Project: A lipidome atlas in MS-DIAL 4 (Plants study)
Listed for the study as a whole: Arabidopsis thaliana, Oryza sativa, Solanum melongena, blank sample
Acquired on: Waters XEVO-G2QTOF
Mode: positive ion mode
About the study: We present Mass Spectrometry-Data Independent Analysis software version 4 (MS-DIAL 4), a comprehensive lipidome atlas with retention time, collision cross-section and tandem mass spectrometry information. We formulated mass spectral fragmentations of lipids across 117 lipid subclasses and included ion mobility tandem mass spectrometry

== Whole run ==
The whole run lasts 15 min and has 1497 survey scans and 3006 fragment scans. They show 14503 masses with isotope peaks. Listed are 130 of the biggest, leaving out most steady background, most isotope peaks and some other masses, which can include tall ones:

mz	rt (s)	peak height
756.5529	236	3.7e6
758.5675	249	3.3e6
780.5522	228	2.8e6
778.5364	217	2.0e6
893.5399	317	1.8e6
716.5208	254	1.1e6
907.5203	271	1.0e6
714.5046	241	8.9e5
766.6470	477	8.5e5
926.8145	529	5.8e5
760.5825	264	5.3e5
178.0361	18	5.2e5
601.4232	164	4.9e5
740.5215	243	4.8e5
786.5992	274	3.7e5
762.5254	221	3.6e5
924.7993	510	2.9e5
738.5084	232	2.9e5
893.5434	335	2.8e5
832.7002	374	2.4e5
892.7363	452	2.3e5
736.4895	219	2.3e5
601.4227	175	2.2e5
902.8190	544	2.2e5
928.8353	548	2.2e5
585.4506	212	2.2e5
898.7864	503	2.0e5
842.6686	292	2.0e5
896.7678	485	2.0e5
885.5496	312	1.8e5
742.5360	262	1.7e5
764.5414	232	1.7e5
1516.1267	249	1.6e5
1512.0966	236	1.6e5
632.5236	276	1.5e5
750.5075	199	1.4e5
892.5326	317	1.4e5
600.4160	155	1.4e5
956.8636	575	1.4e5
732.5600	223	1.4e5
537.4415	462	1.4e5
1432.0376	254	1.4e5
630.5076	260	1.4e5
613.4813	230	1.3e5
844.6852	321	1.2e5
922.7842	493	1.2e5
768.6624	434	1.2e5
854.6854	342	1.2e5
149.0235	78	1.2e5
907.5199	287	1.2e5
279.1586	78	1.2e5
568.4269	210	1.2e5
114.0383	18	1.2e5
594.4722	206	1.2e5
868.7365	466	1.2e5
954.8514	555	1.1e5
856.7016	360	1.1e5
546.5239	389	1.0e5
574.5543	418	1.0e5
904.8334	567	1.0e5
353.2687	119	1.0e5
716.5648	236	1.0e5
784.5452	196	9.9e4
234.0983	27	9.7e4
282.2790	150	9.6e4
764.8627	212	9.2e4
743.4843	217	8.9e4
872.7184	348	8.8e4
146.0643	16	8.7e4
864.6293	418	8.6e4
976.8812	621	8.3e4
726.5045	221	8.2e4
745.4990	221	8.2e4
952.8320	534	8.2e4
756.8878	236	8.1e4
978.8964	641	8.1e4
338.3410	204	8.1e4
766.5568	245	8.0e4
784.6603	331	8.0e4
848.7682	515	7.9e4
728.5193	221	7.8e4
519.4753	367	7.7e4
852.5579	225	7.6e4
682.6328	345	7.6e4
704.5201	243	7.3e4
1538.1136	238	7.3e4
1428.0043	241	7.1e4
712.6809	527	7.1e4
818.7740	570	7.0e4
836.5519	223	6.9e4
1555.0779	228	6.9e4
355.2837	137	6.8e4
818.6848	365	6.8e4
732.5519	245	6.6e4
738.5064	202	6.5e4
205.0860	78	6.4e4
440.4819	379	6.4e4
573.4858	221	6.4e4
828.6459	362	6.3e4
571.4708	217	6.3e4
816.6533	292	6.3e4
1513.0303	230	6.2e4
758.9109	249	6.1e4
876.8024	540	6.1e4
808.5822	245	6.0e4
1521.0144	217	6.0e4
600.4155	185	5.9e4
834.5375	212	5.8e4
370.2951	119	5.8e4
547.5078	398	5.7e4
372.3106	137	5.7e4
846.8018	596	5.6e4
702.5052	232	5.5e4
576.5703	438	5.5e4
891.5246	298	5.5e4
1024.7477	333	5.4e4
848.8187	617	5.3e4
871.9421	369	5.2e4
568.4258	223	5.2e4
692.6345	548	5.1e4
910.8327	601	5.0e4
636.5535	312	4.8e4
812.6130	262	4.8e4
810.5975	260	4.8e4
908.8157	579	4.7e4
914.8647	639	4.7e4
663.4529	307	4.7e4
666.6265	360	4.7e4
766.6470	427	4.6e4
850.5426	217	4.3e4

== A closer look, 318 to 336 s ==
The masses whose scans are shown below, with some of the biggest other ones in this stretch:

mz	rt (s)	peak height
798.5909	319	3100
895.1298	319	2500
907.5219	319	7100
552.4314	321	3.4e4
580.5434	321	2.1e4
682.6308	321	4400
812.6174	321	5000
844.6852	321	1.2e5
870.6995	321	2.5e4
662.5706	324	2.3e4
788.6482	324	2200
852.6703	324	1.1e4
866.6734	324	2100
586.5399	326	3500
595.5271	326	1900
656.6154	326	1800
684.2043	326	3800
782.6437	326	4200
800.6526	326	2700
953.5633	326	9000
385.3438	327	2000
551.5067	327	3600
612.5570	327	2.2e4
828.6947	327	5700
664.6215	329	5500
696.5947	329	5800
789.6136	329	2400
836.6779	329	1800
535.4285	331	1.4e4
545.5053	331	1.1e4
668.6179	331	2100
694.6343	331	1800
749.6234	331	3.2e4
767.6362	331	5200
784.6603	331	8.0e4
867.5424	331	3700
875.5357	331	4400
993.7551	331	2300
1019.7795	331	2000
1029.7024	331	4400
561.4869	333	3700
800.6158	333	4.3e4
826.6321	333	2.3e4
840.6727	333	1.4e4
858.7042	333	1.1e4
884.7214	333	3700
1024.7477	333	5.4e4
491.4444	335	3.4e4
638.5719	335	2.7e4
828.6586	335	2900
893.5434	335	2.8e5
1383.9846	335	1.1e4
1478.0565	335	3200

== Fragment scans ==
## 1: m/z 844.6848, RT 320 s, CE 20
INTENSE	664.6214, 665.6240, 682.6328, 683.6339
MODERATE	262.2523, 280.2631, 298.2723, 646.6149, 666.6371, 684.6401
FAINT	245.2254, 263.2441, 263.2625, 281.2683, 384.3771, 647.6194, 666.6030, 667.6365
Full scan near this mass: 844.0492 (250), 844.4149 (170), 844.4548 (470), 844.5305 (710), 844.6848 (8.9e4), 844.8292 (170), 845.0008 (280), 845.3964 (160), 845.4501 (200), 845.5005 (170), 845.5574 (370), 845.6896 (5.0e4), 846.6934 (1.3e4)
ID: Ion C48H94NO10+, likely [M+H]+ of C48H93NO10; structure open. Likely class: Sphingolipids.
Annotated peaks:
- m/z 262.2523 C18H32N+
- m/z 280.2631 C18H34NO+
- m/z 298.2723 C18H36NO2+
- m/z 646.6149 C42H80NO3+
- m/z 664.6214 C42H82NO4+
- m/z 665.6240 C46H81O2+
- m/z 666.6030 C41H80NO5+
- m/z 666.6371 C42H84NO4+
- m/z 682.6328 C42H84NO5+
- m/z 683.6339 C46H83O3+

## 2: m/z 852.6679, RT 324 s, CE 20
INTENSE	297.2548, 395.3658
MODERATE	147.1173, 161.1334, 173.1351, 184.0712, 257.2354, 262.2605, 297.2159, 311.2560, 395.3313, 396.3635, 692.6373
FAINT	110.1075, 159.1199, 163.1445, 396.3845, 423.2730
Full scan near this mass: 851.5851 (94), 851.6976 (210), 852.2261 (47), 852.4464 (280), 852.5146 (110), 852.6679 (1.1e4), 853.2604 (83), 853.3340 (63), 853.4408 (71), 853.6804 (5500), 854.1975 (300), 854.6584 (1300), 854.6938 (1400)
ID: Tentative composition C53H90NO7+. Likely class: Steroids and steroid derivatives.
Annotated peaks:
- m/z 147.1173 C11H15+
- m/z 161.1334 C12H17+
- m/z 311.2560 C19H35O3+
- m/z 395.3313 C28H43O+
- m/z 395.3658 C29H47+
- m/z 396.3635 C28H46N+
- m/z 396.3845 C25H50NO2+
- m/z 423.2730 C24H39O6+
- m/z 692.6373 C47H82NO2+

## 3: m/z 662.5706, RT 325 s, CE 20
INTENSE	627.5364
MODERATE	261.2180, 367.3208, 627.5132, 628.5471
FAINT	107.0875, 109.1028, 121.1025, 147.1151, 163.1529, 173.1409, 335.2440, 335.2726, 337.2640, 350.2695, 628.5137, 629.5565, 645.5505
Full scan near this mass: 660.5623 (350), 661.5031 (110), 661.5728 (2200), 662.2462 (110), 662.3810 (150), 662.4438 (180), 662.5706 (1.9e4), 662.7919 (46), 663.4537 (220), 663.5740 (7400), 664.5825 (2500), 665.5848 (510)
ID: Ion C41H76NO5+, likely [M+NH4]+ of C41H72O5; structure open. This scan alone may not settle the call.
Annotated peaks:
- m/z 335.2726 C25H35+
- m/z 350.2695 C21H36NO3+
- m/z 367.3208 C23H43O3+
- m/z 627.5364 C41H71O4+

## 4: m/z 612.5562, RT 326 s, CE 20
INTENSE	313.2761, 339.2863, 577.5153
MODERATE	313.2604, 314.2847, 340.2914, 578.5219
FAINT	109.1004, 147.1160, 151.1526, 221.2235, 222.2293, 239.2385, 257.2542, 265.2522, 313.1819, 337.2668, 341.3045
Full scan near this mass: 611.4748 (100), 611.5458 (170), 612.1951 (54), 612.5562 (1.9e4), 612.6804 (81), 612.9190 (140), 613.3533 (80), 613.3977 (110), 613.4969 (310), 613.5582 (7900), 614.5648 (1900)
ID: The ion is C37H74NO5+. Likely class: Glycerolipids.
Annotated peaks:
- m/z 239.2385 C16H31O+
- m/z 265.2522 C18H33O+
- m/z 314.2847 C22H36N+
- m/z 339.2863 C21H39O3+
- m/z 341.3045 C21H41O3+
- m/z 577.5153 C37H69O4+

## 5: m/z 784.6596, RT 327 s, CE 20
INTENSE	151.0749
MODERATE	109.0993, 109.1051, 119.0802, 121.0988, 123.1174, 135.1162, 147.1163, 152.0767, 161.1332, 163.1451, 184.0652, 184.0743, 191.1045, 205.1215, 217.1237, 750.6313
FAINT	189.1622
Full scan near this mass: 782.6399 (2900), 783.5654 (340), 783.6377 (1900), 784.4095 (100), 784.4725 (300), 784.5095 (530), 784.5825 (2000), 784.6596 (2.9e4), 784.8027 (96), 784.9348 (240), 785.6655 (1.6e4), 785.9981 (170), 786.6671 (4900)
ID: Ion C53H86NO3+, likely [M+NH4]+ of C53H82O3; structure open. This scan alone may not settle the call.
Annotated peaks:
- m/z 123.1174 C9H15+
- m/z 147.1163 C11H15+
- m/z 151.0749 C9H11O2+
- m/z 161.1332 C12H17+
- m/z 189.1622 C14H21+
- m/z 205.1215 C13H17O2+
- m/z 217.1237 C14H17O2+

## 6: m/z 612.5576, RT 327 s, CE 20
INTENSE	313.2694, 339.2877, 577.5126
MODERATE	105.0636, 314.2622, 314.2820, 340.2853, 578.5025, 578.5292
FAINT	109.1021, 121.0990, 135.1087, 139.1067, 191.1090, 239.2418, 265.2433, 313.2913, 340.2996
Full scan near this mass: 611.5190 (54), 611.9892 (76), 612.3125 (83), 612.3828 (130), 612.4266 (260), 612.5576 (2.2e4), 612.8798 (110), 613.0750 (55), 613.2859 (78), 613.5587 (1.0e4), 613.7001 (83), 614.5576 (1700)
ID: The ion is C37H74NO5+. This scan alone may not settle the call.

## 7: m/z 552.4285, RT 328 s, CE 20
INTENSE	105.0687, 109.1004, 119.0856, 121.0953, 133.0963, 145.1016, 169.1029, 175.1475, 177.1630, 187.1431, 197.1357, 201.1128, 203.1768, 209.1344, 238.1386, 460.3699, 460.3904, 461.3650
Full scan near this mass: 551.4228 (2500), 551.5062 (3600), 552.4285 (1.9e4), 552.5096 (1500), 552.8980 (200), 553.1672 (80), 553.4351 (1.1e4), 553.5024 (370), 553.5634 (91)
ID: Precursor loses C3H9NO2 to 461.3650. Fragments with one fitting formula: 145.1016 C11H13+, 133.0963 C5H13N2O2+, 119.0856 C9H11+. Formula: undetermined. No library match.

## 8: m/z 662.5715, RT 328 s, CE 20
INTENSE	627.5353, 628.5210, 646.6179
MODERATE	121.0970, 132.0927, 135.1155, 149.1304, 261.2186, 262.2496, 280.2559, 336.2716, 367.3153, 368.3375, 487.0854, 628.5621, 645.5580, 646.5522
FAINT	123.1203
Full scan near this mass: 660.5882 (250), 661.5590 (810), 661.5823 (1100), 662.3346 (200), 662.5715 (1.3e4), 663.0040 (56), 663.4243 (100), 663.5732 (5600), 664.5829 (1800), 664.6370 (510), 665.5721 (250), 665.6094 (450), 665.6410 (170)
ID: Tentative composition C41H76NO5+.

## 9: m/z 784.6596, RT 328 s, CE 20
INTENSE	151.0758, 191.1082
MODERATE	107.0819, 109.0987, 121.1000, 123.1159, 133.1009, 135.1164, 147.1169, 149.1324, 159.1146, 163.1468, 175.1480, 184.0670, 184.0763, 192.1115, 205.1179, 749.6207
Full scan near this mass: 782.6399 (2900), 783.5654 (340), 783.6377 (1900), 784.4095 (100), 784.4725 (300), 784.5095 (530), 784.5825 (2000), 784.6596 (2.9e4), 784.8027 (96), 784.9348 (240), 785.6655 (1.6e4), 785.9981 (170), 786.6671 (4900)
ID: Ion C53H86NO3+, likely [M+NH4]+ of C53H82O3; structure open.
Annotated peaks:
- m/z 123.1159 C9H15+
- m/z 133.1009 C10H13+
- m/z 147.1169 C11H15+
- m/z 149.1324 C11H17+
- m/z 151.0758 C9H11O2+
- m/z 163.1468 C12H19+
- m/z 175.1480 C13H19+
- m/z 184.0763 C12H10NO+
- m/z 749.6207 C53H81O2+

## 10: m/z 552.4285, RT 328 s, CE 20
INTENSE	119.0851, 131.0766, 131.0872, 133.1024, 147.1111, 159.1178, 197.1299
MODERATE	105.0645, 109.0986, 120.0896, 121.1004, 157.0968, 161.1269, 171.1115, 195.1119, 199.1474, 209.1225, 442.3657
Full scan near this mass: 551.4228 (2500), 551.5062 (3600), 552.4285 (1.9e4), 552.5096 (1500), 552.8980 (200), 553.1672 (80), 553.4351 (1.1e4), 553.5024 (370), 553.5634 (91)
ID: Fragments with one fitting formula: 159.1178 C12H15+, 119.0851 C9H11+, 105.0645 C3H9N2O2+. Formula: undetermined. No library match.

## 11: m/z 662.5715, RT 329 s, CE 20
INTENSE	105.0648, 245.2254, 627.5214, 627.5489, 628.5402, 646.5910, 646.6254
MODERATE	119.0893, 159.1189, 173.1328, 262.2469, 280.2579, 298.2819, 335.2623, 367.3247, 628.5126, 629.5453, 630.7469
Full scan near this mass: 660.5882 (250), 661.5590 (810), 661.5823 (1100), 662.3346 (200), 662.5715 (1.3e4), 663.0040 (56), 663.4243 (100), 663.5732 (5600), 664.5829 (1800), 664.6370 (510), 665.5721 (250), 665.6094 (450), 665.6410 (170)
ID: Tentative composition C41H76NO5+. Some main peaks are unassigned, so the spectrum may be mixed.

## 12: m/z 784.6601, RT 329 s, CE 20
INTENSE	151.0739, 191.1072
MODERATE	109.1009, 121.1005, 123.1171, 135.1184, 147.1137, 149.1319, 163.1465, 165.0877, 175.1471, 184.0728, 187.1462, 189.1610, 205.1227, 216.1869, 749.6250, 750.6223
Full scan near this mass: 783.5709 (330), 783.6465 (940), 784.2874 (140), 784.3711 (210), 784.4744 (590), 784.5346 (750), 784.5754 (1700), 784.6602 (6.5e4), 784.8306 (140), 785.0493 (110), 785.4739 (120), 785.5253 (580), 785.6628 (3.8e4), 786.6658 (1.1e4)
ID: Ion C53H86NO3+, likely [M+NH4]+ of C53H82O3; structure open.
Annotated peaks:
- m/z 109.1009 C8H13+
- m/z 123.1171 C9H15+
- m/z 149.1319 C11H17+
- m/z 175.1471 C13H19+
- m/z 191.1072 C12H15O2+
- m/z 205.1227 C13H17O2+
- m/z 749.6250 C53H81O2+
- m/z 750.6223 C52H80NO2+

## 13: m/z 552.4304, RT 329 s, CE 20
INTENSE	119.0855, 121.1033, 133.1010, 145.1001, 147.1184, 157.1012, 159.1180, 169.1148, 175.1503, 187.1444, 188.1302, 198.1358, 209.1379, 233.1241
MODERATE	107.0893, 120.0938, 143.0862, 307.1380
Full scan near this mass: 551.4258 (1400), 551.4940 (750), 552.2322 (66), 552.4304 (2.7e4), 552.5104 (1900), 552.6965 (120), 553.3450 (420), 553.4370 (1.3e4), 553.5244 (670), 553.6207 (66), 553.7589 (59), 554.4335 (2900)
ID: Fragments with one fitting formula: 157.1012 C12H13+, 143.0862 C11H11+, 133.1010 C10H13+, 119.0855 C9H11+. Formula: undetermined. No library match.

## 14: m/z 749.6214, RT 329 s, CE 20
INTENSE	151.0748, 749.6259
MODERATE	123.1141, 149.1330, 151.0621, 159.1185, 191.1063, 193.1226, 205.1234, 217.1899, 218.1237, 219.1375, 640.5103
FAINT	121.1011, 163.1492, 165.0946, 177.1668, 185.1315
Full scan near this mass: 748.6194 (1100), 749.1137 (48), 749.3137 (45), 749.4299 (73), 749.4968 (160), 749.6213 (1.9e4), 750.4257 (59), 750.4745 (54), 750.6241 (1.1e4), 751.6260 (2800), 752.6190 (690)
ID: Elutes with scan 5, and together they fit one molecule, C53H82O3, as [M+NH4]+ there and [M+H-H2O]+ here. That would make the ion C53H81O2+.
Structure candidates for C53H80O2 [M+H]+, most likely first:
- Plastoquinone, CC(C)=CCCC(C)=CCCC(C)=CCCC(C)=CCCC(C)=CCCC(C)=CCCC(C)=CCCC(C)=CCCC(C)=CCC1=CC(=O)C(C)=C(C)C1=O, p=0.39
- CC(C)=CCCC(C)=CCCC(C)=CCCC(C)=CCCC(C)=CCCC=C(C)CCC(C)=CCCC(C)=CCCC(C)=CCC1=CC(=O)C(C)=C(C)C1=O, p=0.04
- other, p=0.57
Annotated peaks:
- m/z 149.1330 C11H17+
- m/z 151.0748 C9H11O2+
- m/z 163.1492 C12H19+
- m/z 185.1315 C14H17+
- m/z 191.1063 C12H15O2+
- m/z 193.1226 C12H17O2+
- m/z 205.1234 C13H17O2+
- m/z 219.1375 C14H19O2+
- m/z 749.6259 C53H81O2+ (precursor)

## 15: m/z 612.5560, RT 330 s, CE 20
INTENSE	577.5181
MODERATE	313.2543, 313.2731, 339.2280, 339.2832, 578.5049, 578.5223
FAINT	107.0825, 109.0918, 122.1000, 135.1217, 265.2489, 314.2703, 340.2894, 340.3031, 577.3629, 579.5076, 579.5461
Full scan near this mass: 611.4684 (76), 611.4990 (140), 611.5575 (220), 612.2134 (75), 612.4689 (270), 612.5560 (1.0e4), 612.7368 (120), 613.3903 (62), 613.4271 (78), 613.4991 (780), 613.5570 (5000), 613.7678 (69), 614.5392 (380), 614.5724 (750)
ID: Ion C37H74NO5+, likely [M+NH4]+ of C37H70O5; structure open. Likely class: Glycerolipids.
Annotated peaks:
- m/z 313.2543 C22H33O+
- m/z 313.2731 C19H37O3+
- m/z 314.2703 C18H36NO3+
- m/z 577.5181 C37H69O4+

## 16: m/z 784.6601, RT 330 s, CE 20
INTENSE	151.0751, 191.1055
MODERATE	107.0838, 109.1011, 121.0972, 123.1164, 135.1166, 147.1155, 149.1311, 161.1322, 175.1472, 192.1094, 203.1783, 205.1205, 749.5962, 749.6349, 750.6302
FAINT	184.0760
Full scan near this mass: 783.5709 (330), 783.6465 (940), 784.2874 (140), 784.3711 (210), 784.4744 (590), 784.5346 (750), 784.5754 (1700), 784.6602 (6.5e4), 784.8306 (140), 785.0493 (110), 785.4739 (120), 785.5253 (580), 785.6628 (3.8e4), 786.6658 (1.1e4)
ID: Ion C53H86NO3+, likely [M+NH4]+ of C53H82O3; structure open.
Annotated peaks:
- m/z 109.1011 C8H13+
- m/z 123.1164 C9H15+
- m/z 147.1155 C11H15+
- m/z 149.1311 C11H17+
- m/z 151.0751 C9H11O2+
- m/z 161.1322 C12H17+
- m/z 175.1472 C13H19+
- m/z 184.0760 C12H10NO+
- m/z 191.1055 C12H15O2+
- m/z 203.1783 C15H23+
- m/z 205.1205 C13H17O2+

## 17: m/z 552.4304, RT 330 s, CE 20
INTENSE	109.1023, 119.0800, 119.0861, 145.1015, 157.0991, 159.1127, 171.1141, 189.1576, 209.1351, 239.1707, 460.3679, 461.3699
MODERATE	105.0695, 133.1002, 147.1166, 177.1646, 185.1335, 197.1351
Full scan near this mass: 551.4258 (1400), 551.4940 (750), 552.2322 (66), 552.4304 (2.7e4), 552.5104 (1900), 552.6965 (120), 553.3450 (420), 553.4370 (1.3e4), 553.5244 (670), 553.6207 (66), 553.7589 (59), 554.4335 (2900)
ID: Precursor loses C3H9NO2 to 461.3699. Fragments with one fitting formula: 147.1166 C11H15+, 145.1015 C11H13+, 119.0861 C9H11+, 109.1023 C8H13+, 105.0695 C8H9+. Formula: undetermined. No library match.

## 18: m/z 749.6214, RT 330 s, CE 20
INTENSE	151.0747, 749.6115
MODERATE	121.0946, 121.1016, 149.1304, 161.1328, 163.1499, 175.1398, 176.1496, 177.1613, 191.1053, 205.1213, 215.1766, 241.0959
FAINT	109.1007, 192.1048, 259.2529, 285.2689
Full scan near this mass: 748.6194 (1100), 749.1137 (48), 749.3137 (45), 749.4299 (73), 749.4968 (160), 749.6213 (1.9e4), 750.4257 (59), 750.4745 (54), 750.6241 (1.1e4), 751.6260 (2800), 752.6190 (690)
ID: Comes out with scan 5, and together they fit one molecule, C53H82O3, as [M+NH4]+ there and [M+H-H2O]+ here. From this scan alone: Fragments with one fitting formula: 161.1328 C12H17+. Formula: undetermined. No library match.

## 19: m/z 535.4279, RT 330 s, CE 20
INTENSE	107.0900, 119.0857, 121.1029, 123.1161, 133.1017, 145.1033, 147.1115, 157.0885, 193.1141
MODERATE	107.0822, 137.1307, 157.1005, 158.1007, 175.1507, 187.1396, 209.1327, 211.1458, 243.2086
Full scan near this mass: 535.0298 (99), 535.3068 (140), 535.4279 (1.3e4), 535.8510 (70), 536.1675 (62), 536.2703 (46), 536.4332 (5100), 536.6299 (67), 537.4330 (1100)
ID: Fragments with one fitting formula: 147.1115 C6H15N2O2+, 133.1017 C10H13+, 119.0857 C9H11+. Formula: undetermined. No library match.

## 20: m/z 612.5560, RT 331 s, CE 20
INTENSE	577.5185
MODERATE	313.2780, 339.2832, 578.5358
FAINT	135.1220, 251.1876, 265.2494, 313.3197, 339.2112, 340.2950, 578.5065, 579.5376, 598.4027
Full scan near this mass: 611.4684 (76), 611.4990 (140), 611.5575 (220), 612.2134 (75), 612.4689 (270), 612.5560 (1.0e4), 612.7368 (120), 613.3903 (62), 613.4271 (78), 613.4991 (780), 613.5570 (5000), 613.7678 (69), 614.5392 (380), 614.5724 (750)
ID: Ion C37H74NO5+, likely [M+NH4]+ of C37H70O5; structure open. Likely class: Glycerolipids.
Annotated peaks:
- m/z 577.5185 C37H69O4+

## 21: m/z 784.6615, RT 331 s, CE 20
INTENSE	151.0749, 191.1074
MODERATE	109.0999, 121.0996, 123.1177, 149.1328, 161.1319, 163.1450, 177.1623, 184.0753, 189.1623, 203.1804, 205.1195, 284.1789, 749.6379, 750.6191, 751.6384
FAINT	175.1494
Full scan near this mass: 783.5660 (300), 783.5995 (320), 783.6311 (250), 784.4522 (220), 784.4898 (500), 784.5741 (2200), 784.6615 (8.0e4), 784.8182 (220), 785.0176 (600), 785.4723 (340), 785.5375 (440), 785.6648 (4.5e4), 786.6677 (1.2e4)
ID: Ion C53H86NO3+, likely [M+NH4]+ of C53H82O3; structure open.
Annotated peaks:
- m/z 109.0999 C8H13+
- m/z 123.1177 C9H15+
- m/z 149.1328 C11H17+
- m/z 151.0749 C9H11O2+
- m/z 161.1319 C12H17+
- m/z 175.1494 C13H19+
- m/z 177.1623 C13H21+
- m/z 184.0753 C12H10NO+
- m/z 189.1623 C14H21+
- m/z 191.1074 C12H15O2+
- m/z 203.1804 C15H23+
- m/z 750.6191 C52H80NO2+

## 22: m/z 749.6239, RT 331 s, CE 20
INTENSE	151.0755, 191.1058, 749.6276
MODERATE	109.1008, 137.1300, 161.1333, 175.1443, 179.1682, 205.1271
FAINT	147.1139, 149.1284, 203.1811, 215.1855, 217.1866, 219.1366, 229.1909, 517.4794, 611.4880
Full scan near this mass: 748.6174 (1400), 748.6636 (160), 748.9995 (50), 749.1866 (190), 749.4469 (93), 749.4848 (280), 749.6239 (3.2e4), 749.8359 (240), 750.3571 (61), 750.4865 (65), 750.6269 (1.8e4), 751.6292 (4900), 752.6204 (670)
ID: Appears at about the same time as scan 5, and together they fit one molecule, C53H82O3, as [M+NH4]+ there and [M+H-H2O]+ here. So this ion is probably C53H81O2+.

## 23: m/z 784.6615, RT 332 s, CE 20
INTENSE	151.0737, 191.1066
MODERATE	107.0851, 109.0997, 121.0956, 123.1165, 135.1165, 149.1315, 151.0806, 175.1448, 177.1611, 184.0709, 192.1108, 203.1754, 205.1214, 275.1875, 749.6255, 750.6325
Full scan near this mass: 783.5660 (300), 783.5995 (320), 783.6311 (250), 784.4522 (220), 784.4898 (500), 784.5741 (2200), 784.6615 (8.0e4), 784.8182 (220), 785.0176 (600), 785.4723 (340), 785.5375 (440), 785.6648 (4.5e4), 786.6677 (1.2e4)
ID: Tentative composition C53H86NO3+.
Annotated peaks:
- m/z 107.0851 C8H11+
- m/z 123.1165 C9H15+
- m/z 149.1315 C11H17+
- m/z 191.1066 C12H15O2+
- m/z 205.1214 C13H17O2+
- m/z 749.6255 C53H81O2+

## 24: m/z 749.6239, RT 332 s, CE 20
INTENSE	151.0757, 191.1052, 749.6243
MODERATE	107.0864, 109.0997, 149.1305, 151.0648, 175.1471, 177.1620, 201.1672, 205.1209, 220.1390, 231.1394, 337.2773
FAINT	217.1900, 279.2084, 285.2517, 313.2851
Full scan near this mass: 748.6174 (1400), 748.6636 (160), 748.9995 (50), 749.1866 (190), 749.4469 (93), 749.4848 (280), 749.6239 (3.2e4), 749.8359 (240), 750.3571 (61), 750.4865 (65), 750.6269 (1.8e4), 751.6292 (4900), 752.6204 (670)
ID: Appears at about the same time as scan 5, and together they fit one molecule, C53H82O3, as [M+NH4]+ there and [M+H-H2O]+ here. So this ion is probably C53H81O2+.
Structure candidates for C53H80O2 [M+H]+, most likely first:
- Plastoquinone, CC(C)=CCCC(C)=CCCC(C)=CCCC(C)=CCCC(C)=CCCC(C)=CCCC(C)=CCCC(C)=CCCC(C)=CCC1=CC(=O)C(C)=C(C)C1=O, p=0.39
- CC(C)=CCCC(C)=CCCC(C)=CCCC(C)=CCCC(C)=CCCC=C(C)CCC(C)=CCCC(C)=CCCC(C)=CCC1=CC(=O)C(C)=C(C)C1=O, p=0.04
- other, p=0.57
Annotated peaks:
- m/z 107.0864 C8H11+
- m/z 151.0757 C9H11O2+
- m/z 175.1471 C13H19+
- m/z 191.1052 C12H15O2+
- m/z 205.1209 C13H17O2+
- m/z 231.1394 C15H19O2+
- m/z 279.2084 C21H27+
- m/z 749.6243 C53H81O2+ (precursor)

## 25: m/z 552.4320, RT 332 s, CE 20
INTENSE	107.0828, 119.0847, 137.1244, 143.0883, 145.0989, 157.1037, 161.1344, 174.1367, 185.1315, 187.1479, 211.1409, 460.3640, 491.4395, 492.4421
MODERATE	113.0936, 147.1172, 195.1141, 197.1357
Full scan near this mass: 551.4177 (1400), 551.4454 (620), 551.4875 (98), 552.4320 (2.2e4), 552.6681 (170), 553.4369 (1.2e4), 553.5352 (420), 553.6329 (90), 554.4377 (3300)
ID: Fragments with one fitting formula: 147.1172 C11H15+. Formula: undetermined. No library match.

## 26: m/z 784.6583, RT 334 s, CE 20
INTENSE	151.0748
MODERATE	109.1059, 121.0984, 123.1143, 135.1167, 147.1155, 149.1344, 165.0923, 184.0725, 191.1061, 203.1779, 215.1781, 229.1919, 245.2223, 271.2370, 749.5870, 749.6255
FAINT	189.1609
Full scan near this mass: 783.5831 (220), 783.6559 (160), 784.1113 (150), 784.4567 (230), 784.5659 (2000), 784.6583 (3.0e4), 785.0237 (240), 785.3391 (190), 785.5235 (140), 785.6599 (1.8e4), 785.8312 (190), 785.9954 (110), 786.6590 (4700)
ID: Precursor loses H2O + NH3 to 749.6255. Formula: undetermined. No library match.

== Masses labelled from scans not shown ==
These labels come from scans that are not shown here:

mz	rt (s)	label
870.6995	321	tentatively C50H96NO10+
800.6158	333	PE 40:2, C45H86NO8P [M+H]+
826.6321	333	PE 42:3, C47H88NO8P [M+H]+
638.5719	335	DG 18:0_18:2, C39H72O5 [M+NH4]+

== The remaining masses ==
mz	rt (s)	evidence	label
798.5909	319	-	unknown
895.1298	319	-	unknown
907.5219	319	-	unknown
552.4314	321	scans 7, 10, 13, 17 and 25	unknown
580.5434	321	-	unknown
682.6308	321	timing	probably an in-source fragment of the molecule that gives 844.6852 (C48H93NO10)
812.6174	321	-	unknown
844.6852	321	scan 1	probably C48H93NO10 [M+H]+
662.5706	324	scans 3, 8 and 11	probably C41H72O5 [M+NH4]+
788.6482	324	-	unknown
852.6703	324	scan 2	tentatively C53H90NO7+
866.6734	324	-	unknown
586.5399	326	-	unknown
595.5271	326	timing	probably [M+H]+ of the molecule that gives 612.5570 (C37H70O5)
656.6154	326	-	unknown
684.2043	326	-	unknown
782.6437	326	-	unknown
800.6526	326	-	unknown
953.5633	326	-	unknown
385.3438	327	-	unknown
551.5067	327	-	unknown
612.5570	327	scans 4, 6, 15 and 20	probably C37H70O5 [M+NH4]+
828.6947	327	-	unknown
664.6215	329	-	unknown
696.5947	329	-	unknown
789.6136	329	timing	probably [M+Na]+ of the molecule that gives 784.6603 (C53H82O3)
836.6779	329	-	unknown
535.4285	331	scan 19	unknown
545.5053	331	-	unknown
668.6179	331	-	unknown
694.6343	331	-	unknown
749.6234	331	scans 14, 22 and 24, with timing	probably [M+H-H2O]+ of the molecule that gives 784.6603 (C53H82O3)
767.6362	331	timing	probably [M+H]+ of the molecule that gives 784.6603 (C53H82O3)
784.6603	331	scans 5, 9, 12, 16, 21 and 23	probably C53H82O3 [M+NH4]+
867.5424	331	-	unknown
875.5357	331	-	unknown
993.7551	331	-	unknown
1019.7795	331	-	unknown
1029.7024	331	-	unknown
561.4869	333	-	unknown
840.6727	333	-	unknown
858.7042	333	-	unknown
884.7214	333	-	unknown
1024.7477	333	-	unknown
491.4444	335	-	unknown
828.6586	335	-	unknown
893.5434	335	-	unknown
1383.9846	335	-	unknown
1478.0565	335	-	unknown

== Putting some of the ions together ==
- At 321 s, 2 masses probably come from one molecule, C48H93NO10: 844.6852 [M+H]+ and 682.6308 fragment.
- At 327 s, 2 masses probably come from one molecule, C37H70O5: 612.5570 [M+NH4]+ and 595.5271 [M+H]+.
- At 331 s, 4 masses probably come from one molecule, C53H82O3: 784.6603 [M+NH4]+, 767.6362 [M+H]+, 789.6136 [M+Na]+ and 749.6234 [M+H-H2O]+.